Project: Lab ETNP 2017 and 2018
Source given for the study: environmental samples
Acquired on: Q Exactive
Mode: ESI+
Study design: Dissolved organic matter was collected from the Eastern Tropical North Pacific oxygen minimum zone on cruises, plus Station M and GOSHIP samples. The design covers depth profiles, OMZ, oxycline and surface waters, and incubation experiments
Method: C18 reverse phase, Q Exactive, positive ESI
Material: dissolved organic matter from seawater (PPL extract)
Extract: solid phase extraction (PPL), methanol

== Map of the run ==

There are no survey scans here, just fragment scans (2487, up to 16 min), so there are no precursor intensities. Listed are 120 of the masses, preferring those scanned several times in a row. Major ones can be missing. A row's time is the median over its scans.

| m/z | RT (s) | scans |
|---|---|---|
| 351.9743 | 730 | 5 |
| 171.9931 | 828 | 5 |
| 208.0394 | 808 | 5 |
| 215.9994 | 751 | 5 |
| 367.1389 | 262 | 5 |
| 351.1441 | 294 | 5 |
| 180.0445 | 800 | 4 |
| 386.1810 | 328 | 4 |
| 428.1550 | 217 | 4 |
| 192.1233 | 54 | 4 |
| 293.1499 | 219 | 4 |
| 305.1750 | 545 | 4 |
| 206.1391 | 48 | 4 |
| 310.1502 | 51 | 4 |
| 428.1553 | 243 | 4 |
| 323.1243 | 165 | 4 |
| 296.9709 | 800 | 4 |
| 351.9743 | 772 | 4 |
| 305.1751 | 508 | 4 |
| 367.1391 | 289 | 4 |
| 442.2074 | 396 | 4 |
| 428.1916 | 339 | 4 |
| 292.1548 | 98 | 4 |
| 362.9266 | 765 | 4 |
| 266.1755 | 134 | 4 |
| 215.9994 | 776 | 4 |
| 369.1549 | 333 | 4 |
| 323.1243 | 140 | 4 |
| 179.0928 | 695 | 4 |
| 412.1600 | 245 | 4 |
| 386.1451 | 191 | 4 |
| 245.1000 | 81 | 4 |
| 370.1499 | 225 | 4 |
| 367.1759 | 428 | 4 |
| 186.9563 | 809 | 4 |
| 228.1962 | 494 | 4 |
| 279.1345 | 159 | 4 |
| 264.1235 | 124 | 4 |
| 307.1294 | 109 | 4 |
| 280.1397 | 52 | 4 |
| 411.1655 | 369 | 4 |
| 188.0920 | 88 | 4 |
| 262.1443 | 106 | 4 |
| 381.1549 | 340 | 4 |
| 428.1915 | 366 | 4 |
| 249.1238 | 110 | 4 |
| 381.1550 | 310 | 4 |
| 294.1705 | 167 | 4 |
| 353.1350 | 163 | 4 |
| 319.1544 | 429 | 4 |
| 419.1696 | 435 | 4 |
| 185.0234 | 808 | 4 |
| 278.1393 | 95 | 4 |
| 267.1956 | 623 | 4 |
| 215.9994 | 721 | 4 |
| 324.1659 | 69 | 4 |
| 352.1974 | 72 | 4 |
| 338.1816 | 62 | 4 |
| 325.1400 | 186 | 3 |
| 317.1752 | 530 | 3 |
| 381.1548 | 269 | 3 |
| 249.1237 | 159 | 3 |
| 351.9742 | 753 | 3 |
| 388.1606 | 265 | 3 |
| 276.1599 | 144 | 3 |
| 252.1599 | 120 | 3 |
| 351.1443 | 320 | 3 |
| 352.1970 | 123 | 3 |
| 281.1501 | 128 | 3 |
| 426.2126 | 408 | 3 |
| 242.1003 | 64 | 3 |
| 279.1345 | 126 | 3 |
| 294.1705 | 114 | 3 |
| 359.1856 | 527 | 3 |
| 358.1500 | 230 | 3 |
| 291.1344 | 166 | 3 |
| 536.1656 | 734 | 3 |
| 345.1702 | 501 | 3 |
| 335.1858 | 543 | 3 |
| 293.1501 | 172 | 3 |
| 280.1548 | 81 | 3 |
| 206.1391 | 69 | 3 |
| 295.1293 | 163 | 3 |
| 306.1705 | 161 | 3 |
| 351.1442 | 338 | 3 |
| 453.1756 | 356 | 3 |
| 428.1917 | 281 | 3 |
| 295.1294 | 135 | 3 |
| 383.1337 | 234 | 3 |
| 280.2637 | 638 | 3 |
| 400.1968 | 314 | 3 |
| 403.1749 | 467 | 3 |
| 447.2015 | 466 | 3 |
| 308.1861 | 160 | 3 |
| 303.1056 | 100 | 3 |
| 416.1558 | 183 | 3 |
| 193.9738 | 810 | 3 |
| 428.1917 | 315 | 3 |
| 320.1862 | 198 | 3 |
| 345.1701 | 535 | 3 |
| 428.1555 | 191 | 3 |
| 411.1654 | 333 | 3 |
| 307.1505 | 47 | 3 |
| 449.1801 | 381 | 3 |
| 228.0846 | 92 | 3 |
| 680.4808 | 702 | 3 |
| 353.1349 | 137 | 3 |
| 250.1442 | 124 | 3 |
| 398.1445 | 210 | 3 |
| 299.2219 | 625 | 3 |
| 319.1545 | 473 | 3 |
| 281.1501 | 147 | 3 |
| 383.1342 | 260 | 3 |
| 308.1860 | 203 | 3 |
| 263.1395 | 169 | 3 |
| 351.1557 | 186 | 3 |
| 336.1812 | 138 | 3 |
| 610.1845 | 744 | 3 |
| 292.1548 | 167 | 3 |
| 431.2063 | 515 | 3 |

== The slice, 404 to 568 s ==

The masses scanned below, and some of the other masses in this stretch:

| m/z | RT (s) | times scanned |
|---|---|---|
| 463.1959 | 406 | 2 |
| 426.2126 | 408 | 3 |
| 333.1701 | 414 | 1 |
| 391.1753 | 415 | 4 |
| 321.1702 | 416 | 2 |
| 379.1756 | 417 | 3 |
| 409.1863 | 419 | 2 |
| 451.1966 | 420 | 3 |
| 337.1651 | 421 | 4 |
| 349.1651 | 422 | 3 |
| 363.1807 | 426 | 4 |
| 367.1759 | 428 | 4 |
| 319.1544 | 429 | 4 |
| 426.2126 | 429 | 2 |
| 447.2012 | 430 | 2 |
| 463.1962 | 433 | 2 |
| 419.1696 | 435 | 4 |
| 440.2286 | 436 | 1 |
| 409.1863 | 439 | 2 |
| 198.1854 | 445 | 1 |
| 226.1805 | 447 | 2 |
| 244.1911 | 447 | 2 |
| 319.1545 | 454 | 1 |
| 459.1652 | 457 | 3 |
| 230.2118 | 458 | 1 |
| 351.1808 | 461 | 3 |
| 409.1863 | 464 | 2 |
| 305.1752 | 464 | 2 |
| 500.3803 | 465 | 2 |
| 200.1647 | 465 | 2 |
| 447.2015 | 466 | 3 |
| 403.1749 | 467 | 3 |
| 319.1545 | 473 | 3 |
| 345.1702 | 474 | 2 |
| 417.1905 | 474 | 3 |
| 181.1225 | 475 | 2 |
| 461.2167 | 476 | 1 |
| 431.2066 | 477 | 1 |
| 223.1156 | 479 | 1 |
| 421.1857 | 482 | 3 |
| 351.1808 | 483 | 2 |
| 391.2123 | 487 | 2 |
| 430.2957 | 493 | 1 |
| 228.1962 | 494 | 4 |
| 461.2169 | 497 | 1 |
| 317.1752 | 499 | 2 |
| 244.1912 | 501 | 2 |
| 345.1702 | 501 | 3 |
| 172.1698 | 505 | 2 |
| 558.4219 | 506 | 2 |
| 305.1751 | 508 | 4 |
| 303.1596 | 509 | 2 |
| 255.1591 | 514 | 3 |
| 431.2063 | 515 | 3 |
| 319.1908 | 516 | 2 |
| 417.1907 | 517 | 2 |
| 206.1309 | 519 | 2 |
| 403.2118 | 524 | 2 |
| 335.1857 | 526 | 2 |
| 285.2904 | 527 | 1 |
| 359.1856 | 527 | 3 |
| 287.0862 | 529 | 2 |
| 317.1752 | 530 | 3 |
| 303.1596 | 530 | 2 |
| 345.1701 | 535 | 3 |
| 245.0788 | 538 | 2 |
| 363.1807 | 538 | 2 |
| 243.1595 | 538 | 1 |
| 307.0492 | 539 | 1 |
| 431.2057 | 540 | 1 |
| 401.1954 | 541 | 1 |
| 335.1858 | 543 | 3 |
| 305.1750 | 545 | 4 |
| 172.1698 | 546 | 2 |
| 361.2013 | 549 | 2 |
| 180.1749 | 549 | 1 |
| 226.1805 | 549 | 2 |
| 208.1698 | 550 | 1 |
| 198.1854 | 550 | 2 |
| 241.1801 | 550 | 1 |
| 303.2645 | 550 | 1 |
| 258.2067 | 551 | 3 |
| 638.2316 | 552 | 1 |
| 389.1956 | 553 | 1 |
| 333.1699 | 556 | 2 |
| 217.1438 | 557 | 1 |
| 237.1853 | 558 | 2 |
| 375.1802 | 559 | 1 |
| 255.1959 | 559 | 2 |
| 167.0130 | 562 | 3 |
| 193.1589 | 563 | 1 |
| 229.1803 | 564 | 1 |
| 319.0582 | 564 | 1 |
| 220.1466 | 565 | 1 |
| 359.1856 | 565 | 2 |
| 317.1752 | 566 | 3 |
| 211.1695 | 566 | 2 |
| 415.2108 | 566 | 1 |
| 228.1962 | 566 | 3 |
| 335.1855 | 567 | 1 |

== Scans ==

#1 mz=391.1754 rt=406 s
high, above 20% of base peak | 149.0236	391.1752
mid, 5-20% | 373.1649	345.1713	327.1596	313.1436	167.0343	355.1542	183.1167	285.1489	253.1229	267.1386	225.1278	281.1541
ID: Composition C21H27O7+; not identified further.
Peaks:
  391.1752: C21H27O7+ (precursor)
  373.1649: C21H25O6+ loss of H2O
  355.1542: C21H23O5+ loss of 2 H2O
  327.1596: C20H23O4+ loss of CH2O2 + H2O
  313.1436: C19H21O4+ loss of C2H6O3
  285.1489: C18H21O3+
  281.1541: C19H21O2+
  267.1386: C18H19O2+
  253.1229: C17H17O2+
  225.1278: C16H17O+
  183.1167: C14H15+
  167.0343: C8H7O4+
  149.0236: C8H5O3+

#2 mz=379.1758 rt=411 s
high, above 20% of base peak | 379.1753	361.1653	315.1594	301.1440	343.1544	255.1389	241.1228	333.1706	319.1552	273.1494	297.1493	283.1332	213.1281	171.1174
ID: C20H27O7+; most likely C20H26O7 as [M+H]+. No structure assigned.
Peaks:
  379.1753: C20H27O7+ (precursor)
  361.1653: C20H25O6+ loss of H2O
  343.1544: C20H23O5+ loss of 2 H2O
  333.1706: C19H25O5+ loss of CH2O2
  319.1552: C18H23O5+ loss of C2H4O2
  315.1594: C19H23O4+ loss of CH2O2 + H2O
  301.1440: C18H21O4+ loss of C2H6O3
  297.1493: C19H21O3+
  283.1332: C18H19O3+
  273.1494: C17H21O3+
  255.1389: C17H19O2+
  241.1228: C16H17O2+
  213.1281: C15H17O+
  171.1174: C13H15+

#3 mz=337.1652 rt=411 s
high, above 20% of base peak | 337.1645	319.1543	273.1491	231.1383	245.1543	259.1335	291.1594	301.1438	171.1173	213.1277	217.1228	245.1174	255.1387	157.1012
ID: C18H25O6+; most likely C18H24O6 as [M+H]+. No structure assigned.
Peaks:
  337.1645: C18H25O6+ (precursor)
  319.1543: C18H23O5+ loss of H2O
  301.1438: C18H21O4+ loss of 2 H2O
  291.1594: C17H23O4+ loss of CH2O2
  273.1491: C17H21O3+ loss of CH2O2 + H2O
  259.1335: C16H19O3+ loss of C2H6O3
  255.1387: C17H19O2+
  245.1543: C16H21O2+ loss of C2H4O4
  245.1174: C15H17O3+ loss of C3H8O3
  231.1383: C15H19O2+
  217.1228: C14H17O2+
  213.1277: C15H17O+
  171.1173: C13H15+
  157.1012: C12H13+

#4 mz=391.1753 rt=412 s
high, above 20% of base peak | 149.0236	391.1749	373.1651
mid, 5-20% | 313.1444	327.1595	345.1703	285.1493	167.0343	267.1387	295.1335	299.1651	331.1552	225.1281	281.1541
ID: Composition C21H27O7+; not identified further.
Peaks:
  391.1749: C21H27O7+ (precursor)
  373.1651: C21H25O6+ loss of H2O
  345.1703: C20H25O5+ loss of CH2O2
  331.1552: C19H23O5+ loss of C2H4O2
  327.1595: C20H23O4+ loss of CH2O2 + H2O
  313.1444: C19H21O4+ loss of C2H6O3
  299.1651: C19H23O3+ loss of C2H4O4
  295.1335: C19H19O3+
  285.1493: C18H21O3+
  281.1541: C19H21O2+
  267.1387: C18H19O2+
  225.1281: C16H17O+
  167.0343: C8H7O4+
  149.0236: C8H5O3+

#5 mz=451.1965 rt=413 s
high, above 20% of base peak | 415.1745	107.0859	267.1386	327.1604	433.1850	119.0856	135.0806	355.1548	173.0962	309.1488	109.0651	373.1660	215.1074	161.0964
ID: Composition C23H31O9+; not identified further.
Peaks:
  433.1850: C23H29O8+ loss of H2O
  415.1745: C23H27O7+ loss of 2 H2O
  373.1660: C21H25O6+ loss of C2H6O3
  355.1548: C21H23O5+
  327.1604: C20H23O4+
  309.1488: C20H21O3+
  267.1386: C18H19O2+
  215.1074: C14H15O2+
  173.0962: C12H13O+
  161.0964: C11H13O+
  135.0806: C9H11O+
  119.0856: C9H11+
  109.0651: C7H9O+
  107.0859: C8H11+

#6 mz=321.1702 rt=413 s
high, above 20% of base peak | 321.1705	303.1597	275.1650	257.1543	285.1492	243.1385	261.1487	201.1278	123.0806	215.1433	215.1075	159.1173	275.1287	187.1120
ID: Composition C18H25O5+; not identified further.
Peaks:
  321.1705: C18H25O5+ (precursor)
  303.1597: C18H23O4+ loss of H2O
  285.1492: C18H21O3+ loss of 2 H2O
  275.1650: C17H23O3+ loss of CH2O2
  275.1287: C16H19O4+ loss of C2H6O
  261.1487: C16H21O3+ loss of C2H4O2
  257.1543: C17H21O2+ loss of CH2O2 + H2O
  243.1385: C16H19O2+ loss of C2H6O3
  215.1433: C15H19O+
  215.1075: C14H15O2+
  201.1278: C14H17O+
  187.1120: C13H15O+
  159.1173: C12H15+
  123.0806: C8H11O+

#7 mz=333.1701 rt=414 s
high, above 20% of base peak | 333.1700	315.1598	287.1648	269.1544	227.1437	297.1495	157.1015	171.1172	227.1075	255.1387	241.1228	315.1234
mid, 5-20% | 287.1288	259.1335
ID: Composition C19H25O5+; not identified further.
Peaks:
  333.1700: C19H25O5+ (precursor)
  315.1598: C19H23O4+ loss of H2O
  297.1495: C19H21O3+ loss of 2 H2O
  287.1648: C18H23O3+ loss of CH2O2
  287.1288: C17H19O4+ loss of C2H6O
  269.1544: C18H21O2+ loss of CH2O2 + H2O
  259.1335: C16H19O3+ loss of C3H6O2
  255.1387: C17H19O2+ loss of C2H6O3
  241.1228: C16H17O2+ loss of C3H8O3
  227.1437: C16H19O+
  227.1075: C15H15O2+
  171.1172: C13H15+
  157.1015: C12H13+

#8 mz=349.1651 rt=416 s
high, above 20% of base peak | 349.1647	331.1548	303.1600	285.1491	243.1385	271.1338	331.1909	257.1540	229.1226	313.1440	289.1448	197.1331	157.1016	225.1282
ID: Composition C19H25O6+; not identified further.
Peaks:
  349.1647: C19H25O6+ (precursor)
  331.1548: C19H23O5+ loss of H2O
  313.1440: C19H21O4+ loss of 2 H2O
  303.1600: C18H23O4+ loss of CH2O2
  289.1448: C17H21O4+ loss of C2H4O2
  285.1491: C18H21O3+ loss of CH2O2 + H2O
  271.1338: C17H19O3+ loss of C2H6O3
  257.1540: C17H21O2+ loss of C2H4O4
  243.1385: C16H19O2+
  229.1226: C15H17O2+
  225.1282: C16H17O+
  197.1331: C15H17+
  157.1016: C12H13+

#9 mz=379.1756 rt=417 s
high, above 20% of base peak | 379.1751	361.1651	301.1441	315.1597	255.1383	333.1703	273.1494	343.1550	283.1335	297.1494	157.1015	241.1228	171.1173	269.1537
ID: C20H27O7+; most likely C20H26O7 as [M+H]+. No structure assigned.
Peaks:
  379.1751: C20H27O7+ (precursor)
  361.1651: C20H25O6+ loss of H2O
  343.1550: C20H23O5+ loss of 2 H2O
  333.1703: C19H25O5+ loss of CH2O2
  315.1597: C19H23O4+ loss of CH2O2 + H2O
  301.1441: C18H21O4+ loss of C2H6O3
  297.1494: C19H21O3+
  283.1335: C18H19O3+
  273.1494: C17H21O3+
  269.1537: C18H21O2+
  255.1383: C17H19O2+
  241.1228: C16H17O2+
  171.1173: C13H15+
  157.1015: C12H13+

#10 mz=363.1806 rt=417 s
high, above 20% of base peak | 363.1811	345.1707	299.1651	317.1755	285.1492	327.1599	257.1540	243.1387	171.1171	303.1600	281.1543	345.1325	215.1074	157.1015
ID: Composition C20H27O6+; not identified further.
Peaks:
  363.1811: C20H27O6+ (precursor)
  345.1707: C20H25O5+ loss of H2O
  327.1599: C20H23O4+ loss of 2 H2O
  317.1755: C19H25O4+ loss of CH2O2
  303.1600: C18H23O4+ loss of C2H4O2
  299.1651: C19H23O3+ loss of CH2O2 + H2O
  285.1492: C18H21O3+ loss of C2H6O3
  281.1543: C19H21O2+
  257.1540: C17H21O2+
  243.1387: C16H19O2+
  215.1074: C14H15O2+
  171.1171: C13H15+
  157.1015: C12H13+

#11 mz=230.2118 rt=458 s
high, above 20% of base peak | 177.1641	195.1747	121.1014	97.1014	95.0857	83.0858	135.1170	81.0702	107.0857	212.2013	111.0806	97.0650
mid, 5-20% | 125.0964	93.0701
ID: Composition C13H28NO2+; not identified further. Likely class: Fatty Acyls.
Peaks:
  212.2013: C13H26NO+ loss of H2O
  195.1747: C13H23O+ loss of H2O + NH3
  177.1641: C13H21+ loss of 2 H2O + NH3
  135.1170: C10H15+
  125.0964: C8H13O+
  121.1014: C9H13+
  111.0806: C7H11O+
  107.0857: C8H11+
  97.1014: C7H13+
  97.0650: C6H9O+
  95.0857: C7H11+
  93.0701: C7H9+
  83.0858: C6H11+
  81.0702: C6H9+

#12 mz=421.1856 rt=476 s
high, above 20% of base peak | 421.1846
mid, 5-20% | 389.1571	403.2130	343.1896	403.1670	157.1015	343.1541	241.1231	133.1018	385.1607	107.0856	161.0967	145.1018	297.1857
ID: Composition C22H29O8+; not identified further. This scan alone may not settle the call.
Chance of each structure:
  CC(=O)OC1C(=O)OC2CC3C(C)CC(=O)C(O)C3(C)C3C4(O)OCC23C1C(C)C4O as [M+H-H2O]+, p=25%
  C=C1C(O)C23CC1(OC(C)=O)CCC2C12CCC(O)C(C)(C(=O)O1)C2C3C(=O)OC as [M+H]+, p=3%
  other, p=72%
Peaks:
  421.1846: C22H29O8+ (precursor)
  343.1541: C20H23O5+ loss of C2H6O3
  297.1857: C20H25O2+
  241.1231: C16H17O2+
  161.0967: C11H13O+
  157.1015: C12H13+
  145.1018: C11H13+
  133.1018: C10H13+
  107.0856: C8H11+

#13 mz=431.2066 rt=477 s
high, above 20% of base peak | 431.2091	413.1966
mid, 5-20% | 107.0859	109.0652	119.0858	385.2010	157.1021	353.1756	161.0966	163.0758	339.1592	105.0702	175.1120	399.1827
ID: C24H31O7+; most likely C24H30O7 as [M+H]+. No structure assigned.
Chance of each structure for C24H30O7 [M+H]+:
  Terretonin C, C=C1CC2(O)C3(C)CCC(=O)C(C)(C)C3=C(O)C(=O)C2(C)C2C(=O)OC(C)C(=O)C12C, p=19%
  CC1OC2OC(=O)C3(C)CC4=C(CO)C5=C(CCC4(C)C(C1=O)C23)C(C)(C)OC(=O)C5, p=5%
  C=C1CC2C3(C)C(=C(O)C(=O)C2(C)C2C(=O)OC(C)C(=O)C12C)C(C)(C)C(=O)CC3O (in silico), p=3%
  other, p=73%
Peaks:
  431.2091: C24H31O7+ (precursor)
  413.1966: C24H29O6+ loss of H2O
  385.2010: C23H29O5+ loss of CH2O2
  353.1756: C22H25O4+ loss of C2H6O3
  339.1592: C21H23O4+ loss of C3H8O3
  175.1120: C12H15O+
  163.0758: C10H11O2+
  161.0966: C11H13O+
  157.1021: C12H13+
  119.0858: C9H11+
  109.0652: C7H9O+
  107.0859: C8H11+
  105.0702: C8H9+

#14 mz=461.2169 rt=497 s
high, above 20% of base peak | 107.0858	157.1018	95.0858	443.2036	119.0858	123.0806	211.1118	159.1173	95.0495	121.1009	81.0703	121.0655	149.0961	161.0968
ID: C25H33O8+; most likely C25H32O8 as [M+H]+. No structure assigned.
Peaks:
  211.1118: C15H15O+
  161.0968: C11H13O+
  159.1173: C12H15+
  157.1018: C12H13+
  149.0961: C10H13O+
  123.0806: C8H11O+
  121.1009: C9H13+
  121.0655: C8H9O+
  119.0858: C9H11+
  107.0858: C8H11+
  95.0858: C7H11+
  95.0495: C6H7O+
  81.0703: C6H9+

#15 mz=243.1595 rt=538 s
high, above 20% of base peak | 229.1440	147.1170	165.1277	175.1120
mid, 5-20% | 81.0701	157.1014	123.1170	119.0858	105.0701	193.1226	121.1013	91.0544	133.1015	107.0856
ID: A weak lead: FA 12:2;O2 methyl ester, C13H22O4, [M+H]+.
Peaks:
  229.1440: C12H21O4+ loss of CH2
  193.1226: C12H17O2+
  175.1120: C12H15O+
  165.1277: C11H17O+ loss of C2H6O3
  157.1014: C12H13+
  147.1170: C11H15+
  133.1015: C10H13+
  123.1170: C9H15+
  121.1013: C9H13+
  119.0858: C9H11+
  107.0856: C8H11+
  105.0701: C8H9+
  91.0544: C7H7+
  81.0701: C6H9+

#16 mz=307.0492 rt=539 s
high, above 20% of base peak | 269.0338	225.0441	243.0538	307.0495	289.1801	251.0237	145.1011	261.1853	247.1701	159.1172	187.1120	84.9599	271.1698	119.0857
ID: Reads as metal adduct ion. This scan alone may not settle the call.

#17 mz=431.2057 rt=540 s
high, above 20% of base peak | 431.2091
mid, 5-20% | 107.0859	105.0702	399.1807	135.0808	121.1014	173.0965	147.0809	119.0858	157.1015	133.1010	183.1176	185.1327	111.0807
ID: Composition C24H31O7+; not identified further. This scan alone may not settle the call.
Chance of each structure for C24H30O7 [M+H]+:
  COC(=O)C1CC23OC2C(=O)CCC3(C)C23OC2CC2(C)C(CCC24CCC(=O)O4)C13, p=16%
  COC(=O)C1CC2=CC(=O)CCC2(C)C23OC2CC2(C)C(CCC24CC(O)C(=O)O4)C13, p=6%
  Dhilirolide I, C=C1C2(C)CC3C(C)(O)C4=CC(=O)OC(C)(C)C4=CCC3(C)C1(C(=O)OC)C(=O)C2O, p=3%
  other, p=75%
Peaks:
  431.2091: C24H31O7+ (precursor)
  399.1807: C23H27O6+ loss of CH4O
  185.1327: C14H17+
  183.1176: C14H15+
  173.0965: C12H13O+
  157.1015: C12H13+
  147.0809: C10H11O+
  135.0808: C9H11O+
  133.1010: C10H13+
  121.1014: C9H13+
  119.0858: C9H11+
  111.0807: C7H11O+
  107.0859: C8H11+
  105.0702: C8H9+

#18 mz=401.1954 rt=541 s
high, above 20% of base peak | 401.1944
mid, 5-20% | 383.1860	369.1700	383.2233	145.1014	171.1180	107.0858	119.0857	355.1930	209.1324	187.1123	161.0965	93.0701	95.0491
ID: Ion formula probably C23H29O6+. This scan alone may not settle the call.
Peaks:
  401.1944: C23H29O6+ (precursor)
  383.1860: C23H27O5+ loss of H2O
  369.1700: C22H25O5+ loss of CH4O
  209.1324: C16H17+
  187.1123: C13H15O+
  171.1180: C13H15+
  161.0965: C11H13O+
  145.1014: C11H13+
  119.0857: C9H11+
  107.0858: C8H11+
  95.0491: C6H7O+
  93.0701: C7H9+

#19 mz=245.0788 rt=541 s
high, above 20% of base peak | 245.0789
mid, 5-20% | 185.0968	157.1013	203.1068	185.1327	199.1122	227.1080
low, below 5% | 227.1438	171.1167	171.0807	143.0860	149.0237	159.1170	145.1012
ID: Ion formula probably C12H14NaO4+.

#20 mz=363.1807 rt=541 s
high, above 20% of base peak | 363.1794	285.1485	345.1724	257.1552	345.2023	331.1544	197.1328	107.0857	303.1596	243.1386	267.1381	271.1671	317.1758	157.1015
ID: C20H27O6+; most likely C20H26O6 as [M+H]+. No structure assigned.
Peaks:
  363.1794: C20H27O6+ (precursor)
  331.1544: C19H23O5+ loss of CH4O
  317.1758: C19H25O4+ loss of CH2O2
  303.1596: C18H23O4+ loss of C2H4O2
  285.1485: C18H21O3+ loss of C2H6O3
  267.1381: C18H19O2+
  243.1386: C16H19O2+
  197.1328: C15H17+
  157.1015: C12H13+
  107.0857: C8H11+

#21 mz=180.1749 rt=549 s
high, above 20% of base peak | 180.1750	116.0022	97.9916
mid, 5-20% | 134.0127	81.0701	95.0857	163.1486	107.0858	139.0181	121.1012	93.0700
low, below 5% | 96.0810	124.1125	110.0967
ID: Composition C12H22N+; not identified further. This scan alone may not settle the call. Some main peaks are unassigned, so the spectrum may be mixed.

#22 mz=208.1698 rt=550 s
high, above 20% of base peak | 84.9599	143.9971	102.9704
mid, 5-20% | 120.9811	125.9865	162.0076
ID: Ion formula probably C13H22NO+. Another ion of the same compound would help confirm this. Some main peaks are unassigned, so the spectrum may be mixed.

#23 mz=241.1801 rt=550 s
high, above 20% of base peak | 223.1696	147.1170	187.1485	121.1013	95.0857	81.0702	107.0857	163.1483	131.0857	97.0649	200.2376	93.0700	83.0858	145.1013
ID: A weak lead: FA 14:2;O, C14H24O3, [M+H]+.
Peaks:
  223.1696: C14H23O2+ loss of H2O
  187.1485: C14H19+ loss of 3 H2O
  163.1483: C12H19+ loss of C2H6O3
  147.1170: C11H15+
  145.1013: C11H13+
  131.0857: C10H11+
  121.1013: C9H13+
  107.0857: C8H11+
  97.0649: C6H9O+
  95.0857: C7H11+
  93.0700: C7H9+
  83.0858: C6H11+
  81.0702: C6H9+

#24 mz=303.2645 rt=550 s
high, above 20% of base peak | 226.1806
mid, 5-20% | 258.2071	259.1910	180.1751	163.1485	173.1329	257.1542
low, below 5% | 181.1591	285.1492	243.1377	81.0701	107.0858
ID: Ion formula probably C16H35N2O3+.
Peaks:
  258.2071: C14H28NO3+ loss of C2H7N
  226.1806: C13H24NO2+
  163.1485: C12H19+
  107.0858: C8H11+
  81.0701: C6H9+

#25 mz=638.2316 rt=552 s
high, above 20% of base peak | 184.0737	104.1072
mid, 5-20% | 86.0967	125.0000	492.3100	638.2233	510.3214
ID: Low-mass fragments fit 104.1072 C5H14NO+, 86.0967 C5H12N+. Formula: undetermined. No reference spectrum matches.

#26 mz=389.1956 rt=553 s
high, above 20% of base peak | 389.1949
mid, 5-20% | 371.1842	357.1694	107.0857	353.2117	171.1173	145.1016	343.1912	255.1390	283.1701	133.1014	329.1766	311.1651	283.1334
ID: Composition C22H29O6+; not identified further.
Peaks:
  389.1949: C22H29O6+ (precursor)
  357.1694: C21H25O5+ loss of CH4O
  343.1912: C21H27O4+ loss of CH2O2
  311.1651: C20H23O3+ loss of C2H6O3
  283.1701: C19H23O2+
  283.1334: C18H19O3+
  255.1390: C17H19O2+
  171.1173: C13H15+
  145.1016: C11H13+
  133.1014: C10H13+
  107.0857: C8H11+

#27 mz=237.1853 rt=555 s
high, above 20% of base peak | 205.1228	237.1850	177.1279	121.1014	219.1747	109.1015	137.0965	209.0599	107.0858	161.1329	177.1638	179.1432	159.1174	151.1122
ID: Composition C15H25O2+; not identified further.
Peaks:
  237.1850: C15H25O2+ (precursor)
  219.1747: C15H23O+ loss of H2O
  179.1432: C12H19O+ loss of C3H6O
  177.1638: C13H21+ loss of C2H4O2
  177.1279: C12H17O+ loss of C3H8O
  161.1329: C12H17+ loss of C3H8O2
  159.1174: C12H15+
  151.1122: C10H15O+ loss of C5H10O
  137.0965: C9H13O+
  121.1014: C9H13+
  109.1015: C8H13+
  107.0858: C8H11+

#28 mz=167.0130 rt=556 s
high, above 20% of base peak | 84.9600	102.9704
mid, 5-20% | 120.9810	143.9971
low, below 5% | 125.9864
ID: Reads as inorganic or metal-containing ion.

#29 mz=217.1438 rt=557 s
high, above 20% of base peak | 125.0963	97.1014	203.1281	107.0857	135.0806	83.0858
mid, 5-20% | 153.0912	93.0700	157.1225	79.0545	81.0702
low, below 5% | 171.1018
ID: Likely Dimethyl azelate, COC(=O)CCCCCCCC(=O)OC (C11H20O4, [M+H]+). Likely class: Fatty Acyls.
Chance of each structure for C11H20O4 [M+H]+:
  Dimethyl azelate, COC(=O)CCCCCCCC(=O)OC, p=71%
  10-Methoxy-10-oxodecanoic acid, COC(=O)CCCCCCCCC(=O)O, p=4%
  other, p=25%
Peaks:
  203.1281: C10H19O4+ loss of CH2
  171.1018: C9H15O3+ loss of C2H6O
  157.1225: C9H17O2+ loss of C2H4O2
  153.0912: C9H13O2+
  135.0806: C9H11O+
  125.0963: C8H13O+ loss of C3H8O3
  107.0857: C8H11+
  97.1014: C7H13+
  93.0700: C7H9+
  83.0858: C6H11+
  81.0702: C6H9+
  79.0545: C6H7+

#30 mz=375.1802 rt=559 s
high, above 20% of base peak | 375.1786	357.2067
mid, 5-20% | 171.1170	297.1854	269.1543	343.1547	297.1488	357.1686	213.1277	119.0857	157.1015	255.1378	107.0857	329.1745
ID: Composition C21H27O6+; not identified further.
Peaks:
  375.1786: C21H27O6+ (precursor)
  343.1547: C20H23O5+ loss of CH4O
  329.1745: C20H25O4+ loss of CH2O2
  297.1854: C20H25O2+ loss of CH2O4
  297.1488: C19H21O3+ loss of C2H6O3
  269.1543: C18H21O2+
  255.1378: C17H19O2+
  213.1277: C15H17O+
  171.1170: C13H15+
  157.1015: C12H13+
  119.0857: C9H11+
  107.0857: C8H11+

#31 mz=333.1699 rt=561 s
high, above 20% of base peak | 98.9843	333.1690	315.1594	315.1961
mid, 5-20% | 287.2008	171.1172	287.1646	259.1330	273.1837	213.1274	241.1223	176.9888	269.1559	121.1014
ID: Composition C19H25O5+; not identified further. This scan alone may not settle the call.
Peaks:
  333.1690: C19H25O5+ (precursor)
  315.1594: C19H23O4+ loss of H2O
  287.1646: C18H23O3+ loss of CH2O2
  259.1330: C16H19O3+ loss of C3H6O2
  241.1223: C16H17O2+ loss of C3H8O3
  213.1274: C15H17O+
  171.1172: C13H15+
  121.1014: C9H13+

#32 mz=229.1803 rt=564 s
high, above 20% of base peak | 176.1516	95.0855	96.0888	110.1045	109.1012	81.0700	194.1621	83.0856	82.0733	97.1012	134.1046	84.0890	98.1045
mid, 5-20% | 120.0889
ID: C13H25O3+; most likely C13H24O3 as [M+H]+. No structure assigned. Some main peaks are unassigned, so the spectrum may be mixed.

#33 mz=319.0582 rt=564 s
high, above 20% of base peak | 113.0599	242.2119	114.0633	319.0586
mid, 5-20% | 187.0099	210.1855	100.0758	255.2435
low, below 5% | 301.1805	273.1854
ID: Low-mass fragments fit 113.0599 C6H9O2+, 100.0758 C5H10NO+. Formula: undetermined. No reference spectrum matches.

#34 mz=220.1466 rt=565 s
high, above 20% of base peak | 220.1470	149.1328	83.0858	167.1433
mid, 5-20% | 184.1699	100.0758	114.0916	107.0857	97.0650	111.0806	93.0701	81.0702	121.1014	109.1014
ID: Ion formula probably C11H23ClNO+.
Peaks:
  220.1470: C11H23ClNO+ (precursor)
  184.1699: C11H22NO+ loss of HCl
  114.0916: C6H12NO+
  111.0806: C7H11O+
  109.1014: C8H13+
  107.0857: C8H11+
  100.0758: C5H10NO+
  97.0650: C6H9O+
  93.0701: C7H9+
  83.0858: C6H11+
  81.0702: C6H9+

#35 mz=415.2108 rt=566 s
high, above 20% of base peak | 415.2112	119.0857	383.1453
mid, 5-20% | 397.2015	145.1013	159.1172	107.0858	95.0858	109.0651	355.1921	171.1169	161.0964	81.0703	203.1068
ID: Tentatively Eplerenone, COC(=O)C1CC2=CC(=O)CCC2(C)C23OC2CC2(C)C(CCC24CCC(=O)O4)C13 (C24H30O6, [M+H]+). This scan alone may not settle the call.
Chance of each structure for C24H30O6 [M+H]+:
  Eplerenone, COC(=O)C1CC2=CC(=O)CCC2(C)C23OC2CC2(C)C(CCC24CCC(=O)O4)C13, p=62%
  Austinoneol, C=C1C2(C)CC3=C(C)C4(C=CC(=O)OC4(C)C)CCC3(C)C1(C(=O)OC)C(=O)C2O, p=4%
  other, p=34%
Peaks:
  415.2112: C24H31O6+ (precursor)
  397.2015: C24H29O5+ loss of H2O
  203.1068: C13H15O2+
  171.1169: C13H15+
  161.0964: C11H13O+
  159.1172: C12H15+
  145.1013: C11H13+
  119.0857: C9H11+
  109.0651: C7H9O+
  107.0858: C8H11+
  95.0858: C7H11+
  81.0703: C6H9+

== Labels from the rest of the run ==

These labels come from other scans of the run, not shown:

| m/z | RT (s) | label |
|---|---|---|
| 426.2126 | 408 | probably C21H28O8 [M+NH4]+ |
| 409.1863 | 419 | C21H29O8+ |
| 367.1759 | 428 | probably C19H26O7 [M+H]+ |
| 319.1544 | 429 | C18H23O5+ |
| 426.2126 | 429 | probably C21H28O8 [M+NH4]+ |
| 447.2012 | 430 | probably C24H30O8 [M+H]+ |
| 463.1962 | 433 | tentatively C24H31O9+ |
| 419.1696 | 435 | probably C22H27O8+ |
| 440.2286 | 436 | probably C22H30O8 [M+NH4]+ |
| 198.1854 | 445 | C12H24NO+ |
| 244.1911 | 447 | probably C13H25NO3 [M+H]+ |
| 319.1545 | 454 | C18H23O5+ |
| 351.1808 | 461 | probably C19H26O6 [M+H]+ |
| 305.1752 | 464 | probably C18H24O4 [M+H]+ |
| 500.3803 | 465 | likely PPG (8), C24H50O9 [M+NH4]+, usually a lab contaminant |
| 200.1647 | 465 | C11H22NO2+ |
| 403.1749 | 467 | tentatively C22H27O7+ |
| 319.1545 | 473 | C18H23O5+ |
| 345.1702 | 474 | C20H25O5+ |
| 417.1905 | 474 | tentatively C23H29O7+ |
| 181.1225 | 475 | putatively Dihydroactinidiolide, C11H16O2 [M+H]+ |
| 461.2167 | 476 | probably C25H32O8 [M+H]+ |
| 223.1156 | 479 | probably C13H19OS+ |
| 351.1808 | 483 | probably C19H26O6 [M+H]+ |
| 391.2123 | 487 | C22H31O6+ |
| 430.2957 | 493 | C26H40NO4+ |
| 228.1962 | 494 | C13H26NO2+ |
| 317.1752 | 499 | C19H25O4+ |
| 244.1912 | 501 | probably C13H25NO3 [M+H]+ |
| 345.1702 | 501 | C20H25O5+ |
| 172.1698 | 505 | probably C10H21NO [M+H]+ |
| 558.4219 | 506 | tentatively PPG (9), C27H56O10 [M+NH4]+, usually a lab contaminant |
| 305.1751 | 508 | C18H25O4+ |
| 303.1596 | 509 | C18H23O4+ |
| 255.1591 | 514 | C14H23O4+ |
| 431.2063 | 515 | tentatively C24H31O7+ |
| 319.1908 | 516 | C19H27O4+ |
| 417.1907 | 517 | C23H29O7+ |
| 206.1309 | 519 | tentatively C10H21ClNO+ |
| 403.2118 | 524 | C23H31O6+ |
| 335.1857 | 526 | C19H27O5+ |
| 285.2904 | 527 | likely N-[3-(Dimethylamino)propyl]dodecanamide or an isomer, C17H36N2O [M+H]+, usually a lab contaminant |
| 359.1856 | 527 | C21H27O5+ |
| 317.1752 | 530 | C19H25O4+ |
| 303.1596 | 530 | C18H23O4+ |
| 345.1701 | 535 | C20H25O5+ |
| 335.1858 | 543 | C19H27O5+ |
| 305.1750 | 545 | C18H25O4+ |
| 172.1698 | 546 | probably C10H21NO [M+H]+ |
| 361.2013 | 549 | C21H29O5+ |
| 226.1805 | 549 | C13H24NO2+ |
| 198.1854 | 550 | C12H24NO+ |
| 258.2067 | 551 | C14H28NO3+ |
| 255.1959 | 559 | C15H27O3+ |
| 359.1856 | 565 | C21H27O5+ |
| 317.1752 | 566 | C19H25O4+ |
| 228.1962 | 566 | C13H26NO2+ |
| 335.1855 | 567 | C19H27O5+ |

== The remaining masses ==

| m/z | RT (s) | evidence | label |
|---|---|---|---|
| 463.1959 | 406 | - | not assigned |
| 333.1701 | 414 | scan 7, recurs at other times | C19H25O5+ (perhaps background, or a peak's tail) |
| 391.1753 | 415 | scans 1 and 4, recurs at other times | C21H27O7+ (perhaps background, or a peak's tail) |
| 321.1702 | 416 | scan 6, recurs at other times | C18H25O5+ (perhaps background, or a peak's tail) |
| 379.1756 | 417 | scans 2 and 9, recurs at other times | probably C20H26O7 [M+H]+ (perhaps background, or a peak's tail) |
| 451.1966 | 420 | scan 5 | C23H31O9+ |
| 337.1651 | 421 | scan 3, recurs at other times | probably C18H24O6 [M+H]+ (perhaps background, or a peak's tail) |
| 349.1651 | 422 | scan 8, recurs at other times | C19H25O6+ (perhaps background, or a peak's tail) |
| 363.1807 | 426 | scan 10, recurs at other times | C20H27O6+ (perhaps background, or a peak's tail) |
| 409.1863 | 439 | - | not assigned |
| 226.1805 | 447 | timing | probably [M+H-H2O]+ of the molecule that gives 244.1911 (C13H25NO3) |
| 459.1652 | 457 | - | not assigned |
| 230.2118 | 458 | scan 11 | C13H28NO2+ |
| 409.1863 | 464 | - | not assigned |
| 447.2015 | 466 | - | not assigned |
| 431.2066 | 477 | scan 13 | probably C24H30O7 [M+H]+ |
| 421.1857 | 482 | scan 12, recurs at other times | probably C22H29O8+ (perhaps background, or a peak's tail) |
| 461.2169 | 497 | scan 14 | probably C25H32O8 [M+H]+ |
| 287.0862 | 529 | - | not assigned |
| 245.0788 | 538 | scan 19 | tentatively C12H14NaO4+ |
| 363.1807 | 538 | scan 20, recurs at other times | probably C20H26O6 [M+H]+ (perhaps background, or a peak's tail) |
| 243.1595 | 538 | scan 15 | tentatively FA 12:2;O2 methyl ester, C13H22O4 [M+H]+ |
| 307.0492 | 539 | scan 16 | probably a metal adduct ion |
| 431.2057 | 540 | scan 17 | probably C24H31O7+ |
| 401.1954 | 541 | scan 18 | tentatively C23H29O6+ |
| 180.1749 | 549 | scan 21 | probably C12H22N+ (the spectrum may be mixed) |
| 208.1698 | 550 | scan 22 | tentatively C13H22NO+ (the spectrum may be mixed) |
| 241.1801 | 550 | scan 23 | tentatively FA 14:2;O, C14H24O3 [M+H]+ |
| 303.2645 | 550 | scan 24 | tentatively C16H35N2O3+ |
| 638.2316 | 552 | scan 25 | not assigned |
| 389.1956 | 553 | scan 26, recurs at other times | C22H29O6+ (perhaps background, or a peak's tail) |
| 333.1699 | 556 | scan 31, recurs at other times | probably C19H25O5+ (perhaps background, or a peak's tail) |
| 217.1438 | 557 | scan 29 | likely Dimethyl azelate, C11H20O4 [M+H]+ |
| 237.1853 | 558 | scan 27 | C15H25O2+ |
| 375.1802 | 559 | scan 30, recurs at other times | C21H27O6+ (perhaps background, or a peak's tail) |
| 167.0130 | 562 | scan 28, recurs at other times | probably an inorganic or metal-containing ion (perhaps background, or a peak's tail) |
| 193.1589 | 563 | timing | probably [M+H-2H2O]+ of the molecule that gives 229.1803 (C13H24O3) |
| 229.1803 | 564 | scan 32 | probably C13H24O3 [M+H]+ (the spectrum may be mixed) |
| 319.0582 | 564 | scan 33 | not assigned |
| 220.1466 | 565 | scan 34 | tentatively C11H23ClNO+ |
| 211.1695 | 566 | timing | probably [M+H-H2O]+ of the molecule that gives 229.1803 (C13H24O3) |
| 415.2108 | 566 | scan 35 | tentatively Eplerenone, C24H30O6 [M+H]+ |

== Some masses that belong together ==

- At 447 s, 2 masses probably come from one molecule, C13H25NO3: 244.1911 [M+H]+ and 226.1805 [M+H-H2O]+.
- At 564 s, 3 masses probably come from one molecule, C13H24O3: 229.1803 [M+H]+, 211.1695 [M+H-H2O]+ and 193.1589 [M+H-2H2O]+.